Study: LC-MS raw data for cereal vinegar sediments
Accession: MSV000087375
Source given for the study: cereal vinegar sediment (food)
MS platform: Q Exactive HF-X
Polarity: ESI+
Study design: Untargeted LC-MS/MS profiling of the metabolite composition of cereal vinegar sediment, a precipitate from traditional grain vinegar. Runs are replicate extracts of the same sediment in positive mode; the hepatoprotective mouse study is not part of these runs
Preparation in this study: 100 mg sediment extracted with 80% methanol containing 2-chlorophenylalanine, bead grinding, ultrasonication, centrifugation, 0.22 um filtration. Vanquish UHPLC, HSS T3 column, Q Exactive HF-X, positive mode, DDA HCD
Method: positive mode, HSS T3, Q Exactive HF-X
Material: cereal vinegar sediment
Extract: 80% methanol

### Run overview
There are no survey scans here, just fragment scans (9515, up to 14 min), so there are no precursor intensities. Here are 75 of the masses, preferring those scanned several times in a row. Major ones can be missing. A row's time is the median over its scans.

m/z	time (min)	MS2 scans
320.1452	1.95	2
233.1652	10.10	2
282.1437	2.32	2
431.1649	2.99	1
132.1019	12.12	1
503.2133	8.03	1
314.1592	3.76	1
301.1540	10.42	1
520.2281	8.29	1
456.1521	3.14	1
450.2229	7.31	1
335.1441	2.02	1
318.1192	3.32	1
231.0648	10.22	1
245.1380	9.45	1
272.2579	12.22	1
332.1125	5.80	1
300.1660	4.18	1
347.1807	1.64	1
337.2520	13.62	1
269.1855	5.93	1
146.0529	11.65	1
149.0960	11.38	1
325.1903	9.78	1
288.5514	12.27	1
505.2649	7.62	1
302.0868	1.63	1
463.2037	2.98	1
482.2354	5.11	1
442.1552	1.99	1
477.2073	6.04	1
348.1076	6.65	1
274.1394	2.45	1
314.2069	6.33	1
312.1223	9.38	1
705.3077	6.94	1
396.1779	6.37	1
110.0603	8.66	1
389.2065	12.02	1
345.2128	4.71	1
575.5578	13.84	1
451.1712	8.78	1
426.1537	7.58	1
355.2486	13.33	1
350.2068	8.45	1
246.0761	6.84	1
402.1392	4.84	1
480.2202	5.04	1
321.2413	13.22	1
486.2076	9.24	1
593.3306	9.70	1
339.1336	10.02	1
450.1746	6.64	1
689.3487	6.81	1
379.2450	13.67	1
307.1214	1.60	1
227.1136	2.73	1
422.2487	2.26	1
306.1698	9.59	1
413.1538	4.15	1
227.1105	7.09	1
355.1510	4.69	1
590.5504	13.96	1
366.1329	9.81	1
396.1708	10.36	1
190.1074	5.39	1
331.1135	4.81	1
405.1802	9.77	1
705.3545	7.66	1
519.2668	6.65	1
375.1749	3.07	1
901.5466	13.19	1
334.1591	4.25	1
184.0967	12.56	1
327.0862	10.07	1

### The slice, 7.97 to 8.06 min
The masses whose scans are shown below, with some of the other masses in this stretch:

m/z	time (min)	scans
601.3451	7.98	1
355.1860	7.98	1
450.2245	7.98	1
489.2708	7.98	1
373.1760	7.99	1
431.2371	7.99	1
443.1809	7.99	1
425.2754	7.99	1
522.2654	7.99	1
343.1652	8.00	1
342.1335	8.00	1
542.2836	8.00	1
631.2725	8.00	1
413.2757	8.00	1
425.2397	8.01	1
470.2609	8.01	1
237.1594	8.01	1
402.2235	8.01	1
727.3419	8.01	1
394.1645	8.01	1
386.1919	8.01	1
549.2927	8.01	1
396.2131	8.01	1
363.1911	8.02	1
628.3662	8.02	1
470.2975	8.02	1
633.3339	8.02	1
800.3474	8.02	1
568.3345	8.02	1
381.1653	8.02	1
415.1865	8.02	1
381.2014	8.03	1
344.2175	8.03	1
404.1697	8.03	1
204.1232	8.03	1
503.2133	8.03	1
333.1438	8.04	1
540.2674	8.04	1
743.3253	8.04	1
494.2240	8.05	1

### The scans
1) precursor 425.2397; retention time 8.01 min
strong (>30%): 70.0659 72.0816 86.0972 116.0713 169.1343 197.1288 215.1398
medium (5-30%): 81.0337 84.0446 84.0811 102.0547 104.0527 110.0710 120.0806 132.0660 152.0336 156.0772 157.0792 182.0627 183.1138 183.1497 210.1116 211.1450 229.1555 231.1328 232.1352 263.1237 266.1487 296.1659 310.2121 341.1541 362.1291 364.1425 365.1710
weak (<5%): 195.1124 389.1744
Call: Ion C20H33N4O6+, likely [M+H]+ of C20H32N4O6; structure open. Confidence 0.72.
Peak assignments:
70.0659 C4H8N+
72.0816 C4H10N+
81.0337 C5H5O+
84.0446 C4H6NO+
84.0811 C5H10N+
86.0972 C5H12N+
102.0547 C4H8NO2+
110.0710 C5H8N3+
116.0713 C5H10NO2+
120.0806 C8H10N+
132.0660 C5H10NO3+
156.0772 C6H10N3O2+
169.1343 C9H17N2O+
183.1138 C9H15N2O2+
183.1497 C10H19N2O+
197.1288 C10H17N2O2+
211.1450 C11H19N2O2+
215.1398 C10H19N2O3+
229.1555 C11H21N2O3+
232.1352 C14H18NO2+
296.1659 C19H22NO2+
365.1710 C18H25N2O6+

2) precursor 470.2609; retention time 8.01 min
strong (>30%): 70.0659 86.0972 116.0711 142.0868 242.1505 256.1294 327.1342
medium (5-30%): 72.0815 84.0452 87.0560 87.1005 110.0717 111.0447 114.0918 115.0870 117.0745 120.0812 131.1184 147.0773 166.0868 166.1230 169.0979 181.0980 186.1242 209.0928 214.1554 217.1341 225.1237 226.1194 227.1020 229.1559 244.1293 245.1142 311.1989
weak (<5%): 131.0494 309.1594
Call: Ion formula probably C20H40NO11+. This spectrum alone may not be enough to confirm it. Confidence 0.51.
Peak assignments:
111.0447 C6H7O2+
131.0494 C9H7O+
166.0868 C9H12NO2+
166.1230 C10H16NO+

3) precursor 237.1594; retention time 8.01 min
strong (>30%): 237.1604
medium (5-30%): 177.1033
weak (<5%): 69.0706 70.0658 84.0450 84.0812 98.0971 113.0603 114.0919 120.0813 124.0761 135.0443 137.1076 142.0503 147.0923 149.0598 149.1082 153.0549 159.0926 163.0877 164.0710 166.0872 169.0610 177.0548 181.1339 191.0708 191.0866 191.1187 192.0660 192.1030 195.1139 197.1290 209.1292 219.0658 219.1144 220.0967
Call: Ion formula probably C13H21N2O2+. Confidence 0.84.
Peak assignments:
69.0706 C5H9+
70.0658 C4H8N+
84.0450 C4H6NO+
84.0812 C5H10N+
98.0971 C6H12N+
113.0603 C6H9O2+
114.0919 C6H12NO+
120.0813 C8H10N+
124.0761 C7H10NO+
135.0443 C8H7O2+
137.1076 C8H13N2+
147.0923 C9H11N2+
149.0598 C9H9O2+
149.1082 C9H13N2+
159.0926 C10H11N2+
163.0877 C9H11N2O+
164.0710 C9H10NO2+
166.0872 C9H12NO2+
177.1033 C10H13N2O+
181.1339 C10H17N2O+
191.1187 C11H15N2O+
192.1030 C11H14NO2+
195.1139 C10H15N2O2+
197.1290 C10H17N2O2+
209.1292 C11H17N2O2+
237.1604 C13H21N2O2+ (precursor)

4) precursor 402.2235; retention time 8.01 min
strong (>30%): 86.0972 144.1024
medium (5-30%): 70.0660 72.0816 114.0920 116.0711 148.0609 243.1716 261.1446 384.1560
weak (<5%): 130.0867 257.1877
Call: Ion C18H32N3O7+, likely [M+H]+ of C18H31N3O7; structure open. Confidence 0.79.
Peak assignments:
70.0660 C4H8N+
72.0816 C4H10N+
86.0972 C5H12N+
114.0920 C6H12NO+
116.0711 C5H10NO2+
130.0867 C6H12NO2+
144.1024 C7H14NO2+
148.0609 C5H10NO4+
243.1716 C12H23N2O3+
257.1877 C13H25N2O3+

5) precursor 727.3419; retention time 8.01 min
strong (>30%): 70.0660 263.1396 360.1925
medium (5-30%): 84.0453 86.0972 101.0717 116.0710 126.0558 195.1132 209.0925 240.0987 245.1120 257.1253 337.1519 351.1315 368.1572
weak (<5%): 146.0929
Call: Small ions: 126.0558 C6H8NO2+, 116.0710 C5H10NO2+, 101.0717 C4H9N2O+, 86.0972 C5H12N+, 84.0453 C4H6NO+, 70.0660 C4H8N+.

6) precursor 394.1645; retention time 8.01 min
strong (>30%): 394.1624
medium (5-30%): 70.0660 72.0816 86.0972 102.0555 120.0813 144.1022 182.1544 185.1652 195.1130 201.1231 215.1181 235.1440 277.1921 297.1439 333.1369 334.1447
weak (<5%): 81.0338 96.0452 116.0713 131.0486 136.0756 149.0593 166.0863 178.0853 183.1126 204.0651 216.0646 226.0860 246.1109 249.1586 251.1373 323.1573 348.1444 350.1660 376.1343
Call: Mass differences fit C2H4O2 to 334.1447. Small ions: 144.1022 C7H14NO2+, 120.0813 C8H10N+, 116.0713 C5H10NO2+, 102.0555 C4H8NO2+, 96.0452 C5H6NO+, 86.0972 C5H12N+, 81.0338 C5H5O+, 72.0816 C4H10N+, 70.0660 C4H8N+.

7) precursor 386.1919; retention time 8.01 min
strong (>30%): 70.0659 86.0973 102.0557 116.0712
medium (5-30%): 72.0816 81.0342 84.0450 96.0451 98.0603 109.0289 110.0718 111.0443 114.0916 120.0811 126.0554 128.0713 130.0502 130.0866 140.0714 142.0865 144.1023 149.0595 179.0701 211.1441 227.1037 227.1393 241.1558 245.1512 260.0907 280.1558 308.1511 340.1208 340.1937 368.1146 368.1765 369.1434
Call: Ion formula probably C17H28N3O7+. Confidence 0.83.
Peak assignments:
70.0659 C4H8N+
72.0816 C4H10N+
81.0342 C5H5O+
84.0450 C4H6NO+
86.0973 C5H12N+
96.0451 C5H6NO+
98.0603 C5H8NO+
102.0557 C4H8NO2+
109.0289 C6H5O2+
110.0718 C5H8N3+
111.0443 C6H7O2+
114.0916 C6H12NO+
116.0712 C5H10NO2+
120.0811 C8H10N+
126.0554 C6H8NO2+
128.0713 C6H10NO2+
130.0502 C5H8NO3+
130.0866 C6H12NO2+
140.0714 C7H10NO2+
142.0865 C7H12NO2+
144.1023 C7H14NO2+
149.0595 C9H9O2+
179.0701 C8H9N3O2+•
211.1441 C11H19N2O2+
227.1037 C10H15N2O4+
227.1393 C11H19N2O3+
241.1558 C12H21N2O3+
245.1512 C11H21N2O4+
280.1558 C15H22NO4+
308.1511 C16H22NO5+

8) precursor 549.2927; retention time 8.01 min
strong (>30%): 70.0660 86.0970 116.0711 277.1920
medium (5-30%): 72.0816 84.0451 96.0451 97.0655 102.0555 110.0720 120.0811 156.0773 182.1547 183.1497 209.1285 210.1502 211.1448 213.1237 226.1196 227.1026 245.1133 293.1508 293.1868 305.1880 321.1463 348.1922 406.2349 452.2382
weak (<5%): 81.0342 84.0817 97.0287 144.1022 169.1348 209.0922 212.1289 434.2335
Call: Ion formula probably C27H41N4O8+. Confidence 0.56.
Peak assignments:
70.0660 C4H8N+
72.0816 C4H10N+
81.0342 C5H5O+
84.0451 C4H6NO+
84.0817 C5H10N+
86.0970 C5H12N+
96.0451 C5H6NO+
97.0287 C5H5O2+
97.0655 C6H9O+
102.0555 C4H8NO2+
110.0720 C5H8N3+
116.0711 C5H10NO2+
120.0811 C8H10N+
144.1022 C7H14NO2+
156.0773 C6H10N3O2+
169.1348 C9H17N2O+
182.1547 C11H20NO+
183.1497 C10H19N2O+
209.0922 C10H13N2O3+
209.1285 C11H17N2O2+
210.1502 C12H20NO2+
211.1448 C11H19N2O2+
212.1289 C11H18NO3+
213.1237 C10H17N2O3+
226.1196 C10H16N3O3+
277.1920 C16H25N2O2+
293.1508 C15H21N2O4+
293.1868 C16H25N2O3+
305.1880 C17H25N2O3+
321.1463 C16H21N2O5+
348.1922 C18H26N3O4+
406.2349 C21H32N3O5+

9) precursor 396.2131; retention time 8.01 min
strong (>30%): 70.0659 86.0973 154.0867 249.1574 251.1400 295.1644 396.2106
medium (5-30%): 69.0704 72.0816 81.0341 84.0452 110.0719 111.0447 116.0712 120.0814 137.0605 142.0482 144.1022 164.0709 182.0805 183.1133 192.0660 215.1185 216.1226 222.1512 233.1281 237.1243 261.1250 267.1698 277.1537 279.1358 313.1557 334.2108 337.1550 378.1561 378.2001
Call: Small ions: 154.0867 C8H12NO2+, 144.1022 C7H14NO2+, 137.0605 C8H9O2+, 120.0814 C8H10N+, 116.0712 C5H10NO2+, 111.0447 C6H7O2+, 110.0719 C5H8N3+, 86.0973 C5H12N+, 84.0452 C4H6NO+, 81.0341 C5H5O+, 72.0816 C4H10N+, 70.0659 C4H8N+, 69.0704 C5H9+.

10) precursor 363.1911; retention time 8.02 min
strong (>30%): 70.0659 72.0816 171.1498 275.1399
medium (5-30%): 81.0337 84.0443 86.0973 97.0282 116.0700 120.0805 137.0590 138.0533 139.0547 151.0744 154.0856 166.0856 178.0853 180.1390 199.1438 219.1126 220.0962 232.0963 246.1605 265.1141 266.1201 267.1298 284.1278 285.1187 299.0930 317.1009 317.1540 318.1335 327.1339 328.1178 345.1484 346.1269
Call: Ion formula probably C19H27N2O5+. Confidence 0.56.
Peak assignments:
70.0659 C4H8N+
72.0816 C4H10N+
81.0337 C5H5O+
84.0443 C4H6NO+
86.0973 C5H12N+
97.0282 C5H5O2+
120.0805 C8H10N+
171.1498 C9H19N2O+
180.1390 C11H18NO+
275.1399 C15H19N2O3+

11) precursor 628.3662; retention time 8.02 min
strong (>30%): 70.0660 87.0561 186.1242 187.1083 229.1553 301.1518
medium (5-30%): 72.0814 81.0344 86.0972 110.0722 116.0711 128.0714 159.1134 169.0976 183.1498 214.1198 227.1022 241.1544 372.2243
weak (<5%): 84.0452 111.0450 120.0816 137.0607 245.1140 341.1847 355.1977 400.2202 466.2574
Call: Small ions: 169.0976 C8H13N2O2+, 159.1134 C7H15N2O2+, 128.0714 C6H10NO2+, 116.0711 C5H10NO2+, 87.0561 C3H7N2O+, 86.0972 C5H12N+, 81.0344 C5H5O+, 72.0814 C4H10N+, 70.0660 C4H8N+.

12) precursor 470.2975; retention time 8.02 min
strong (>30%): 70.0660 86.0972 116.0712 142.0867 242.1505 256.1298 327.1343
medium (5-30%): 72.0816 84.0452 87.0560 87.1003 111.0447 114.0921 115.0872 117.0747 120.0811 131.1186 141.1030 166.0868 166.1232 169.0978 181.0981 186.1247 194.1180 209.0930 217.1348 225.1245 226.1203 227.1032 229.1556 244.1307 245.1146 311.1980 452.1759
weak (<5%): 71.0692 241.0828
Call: Ion formula probably C22H40N5O6+. Another ion of the same compound would help confirm this. Confidence 0.89.
Peak assignments:
70.0660 C4H8N+
72.0816 C4H10N+
84.0452 C4H6NO+
86.0972 C5H12N+
87.0560 C3H7N2O+
111.0447 C6H7O2+
114.0921 C6H12NO+
115.0872 C5H11N2O+
116.0712 C5H10NO2+
120.0811 C8H10N+
131.1186 C6H15N2O+
141.1030 C7H13N2O+
142.0867 C7H12NO2+
166.0868 C9H12NO2+
166.1232 C10H16NO+
169.0978 C8H13N2O2+
181.0981 C9H13N2O2+
186.1247 C8H16N3O2+
194.1180 C11H16NO2+
209.0930 C10H13N2O3+
217.1348 C13H17N2O+
225.1245 C11H17N2O3+
226.1203 C10H16N3O3+
227.1032 C10H15N2O4+
229.1556 C11H21N2O3+
241.0828 C10H13N2O5+
242.1505 C11H20N3O3+
244.1307 C10H18N3O4+
245.1146 C10H17N2O5+
256.1298 C11H18N3O4+
311.1980 C16H27N2O4+

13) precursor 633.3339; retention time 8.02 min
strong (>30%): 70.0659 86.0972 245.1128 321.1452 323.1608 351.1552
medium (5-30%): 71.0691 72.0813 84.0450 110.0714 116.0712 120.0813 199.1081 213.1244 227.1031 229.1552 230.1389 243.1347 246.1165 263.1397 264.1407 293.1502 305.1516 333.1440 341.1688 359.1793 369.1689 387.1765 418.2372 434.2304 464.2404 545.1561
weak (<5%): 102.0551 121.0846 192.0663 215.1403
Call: Small ions: 120.0813 C8H10N+, 116.0712 C5H10NO2+, 110.0714 C5H8N3+, 86.0972 C5H12N+, 84.0450 C4H6NO+, 72.0813 C4H10N+, 70.0659 C4H8N+.

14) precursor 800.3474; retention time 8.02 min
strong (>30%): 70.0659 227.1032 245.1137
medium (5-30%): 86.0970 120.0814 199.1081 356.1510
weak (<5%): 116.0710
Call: Small ions: 120.0814 C8H10N+, 86.0970 C5H12N+, 70.0659 C4H8N+.

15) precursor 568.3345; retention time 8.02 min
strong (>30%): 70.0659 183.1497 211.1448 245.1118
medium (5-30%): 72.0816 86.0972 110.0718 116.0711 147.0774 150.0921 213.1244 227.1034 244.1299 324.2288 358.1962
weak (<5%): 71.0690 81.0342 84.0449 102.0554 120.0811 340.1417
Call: Ion C27H46N5O8+, likely [M+H]+ of C27H45N5O8; structure open. Confidence 0.97.
Peak assignments:
70.0659 C4H8N+
72.0816 C4H10N+
81.0342 C5H5O+
84.0449 C4H6NO+
86.0972 C5H12N+
102.0554 C4H8NO2+
110.0718 C5H8N3+
116.0711 C5H10NO2+
120.0811 C8H10N+
147.0774 C5H11N2O3+
150.0921 C9H12NO+
183.1497 C10H19N2O+
211.1448 C11H19N2O2+
213.1244 C10H17N2O3+
227.1034 C10H15N2O4+
244.1299 C10H18N3O4+
324.2288 C17H30N3O3+
340.1417 C16H22NO7+
358.1962 C11H28N5O8+

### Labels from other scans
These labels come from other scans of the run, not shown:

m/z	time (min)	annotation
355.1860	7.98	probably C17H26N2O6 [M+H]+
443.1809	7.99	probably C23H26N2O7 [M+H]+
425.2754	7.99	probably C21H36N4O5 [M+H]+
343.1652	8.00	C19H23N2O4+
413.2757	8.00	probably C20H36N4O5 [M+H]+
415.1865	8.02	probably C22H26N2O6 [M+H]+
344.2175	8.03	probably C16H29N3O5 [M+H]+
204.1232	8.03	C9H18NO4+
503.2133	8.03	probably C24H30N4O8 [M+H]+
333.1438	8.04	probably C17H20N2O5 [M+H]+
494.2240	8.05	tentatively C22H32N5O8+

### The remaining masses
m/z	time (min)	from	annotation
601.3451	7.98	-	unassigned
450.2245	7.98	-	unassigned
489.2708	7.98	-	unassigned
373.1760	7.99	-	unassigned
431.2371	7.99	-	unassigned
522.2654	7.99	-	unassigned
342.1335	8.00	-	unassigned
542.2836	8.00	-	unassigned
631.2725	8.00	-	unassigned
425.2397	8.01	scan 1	probably C20H32N4O6 [M+H]+
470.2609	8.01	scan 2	tentatively C20H40NO11+
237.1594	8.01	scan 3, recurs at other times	tentatively C13H21N2O2+ (perhaps background, or a peak's tail)
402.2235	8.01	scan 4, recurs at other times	probably C18H31N3O7 [M+H]+ (perhaps background, or a peak's tail)
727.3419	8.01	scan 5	unassigned
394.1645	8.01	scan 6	unassigned
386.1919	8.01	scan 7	tentatively C17H28N3O7+
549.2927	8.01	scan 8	tentatively C27H41N4O8+
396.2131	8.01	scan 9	unassigned
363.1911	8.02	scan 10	tentatively C19H27N2O5+
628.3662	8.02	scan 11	unassigned
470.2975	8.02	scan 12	tentatively C22H40N5O6+
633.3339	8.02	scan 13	unassigned
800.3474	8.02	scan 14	unassigned
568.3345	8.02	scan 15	probably C27H45N5O8 [M+H]+
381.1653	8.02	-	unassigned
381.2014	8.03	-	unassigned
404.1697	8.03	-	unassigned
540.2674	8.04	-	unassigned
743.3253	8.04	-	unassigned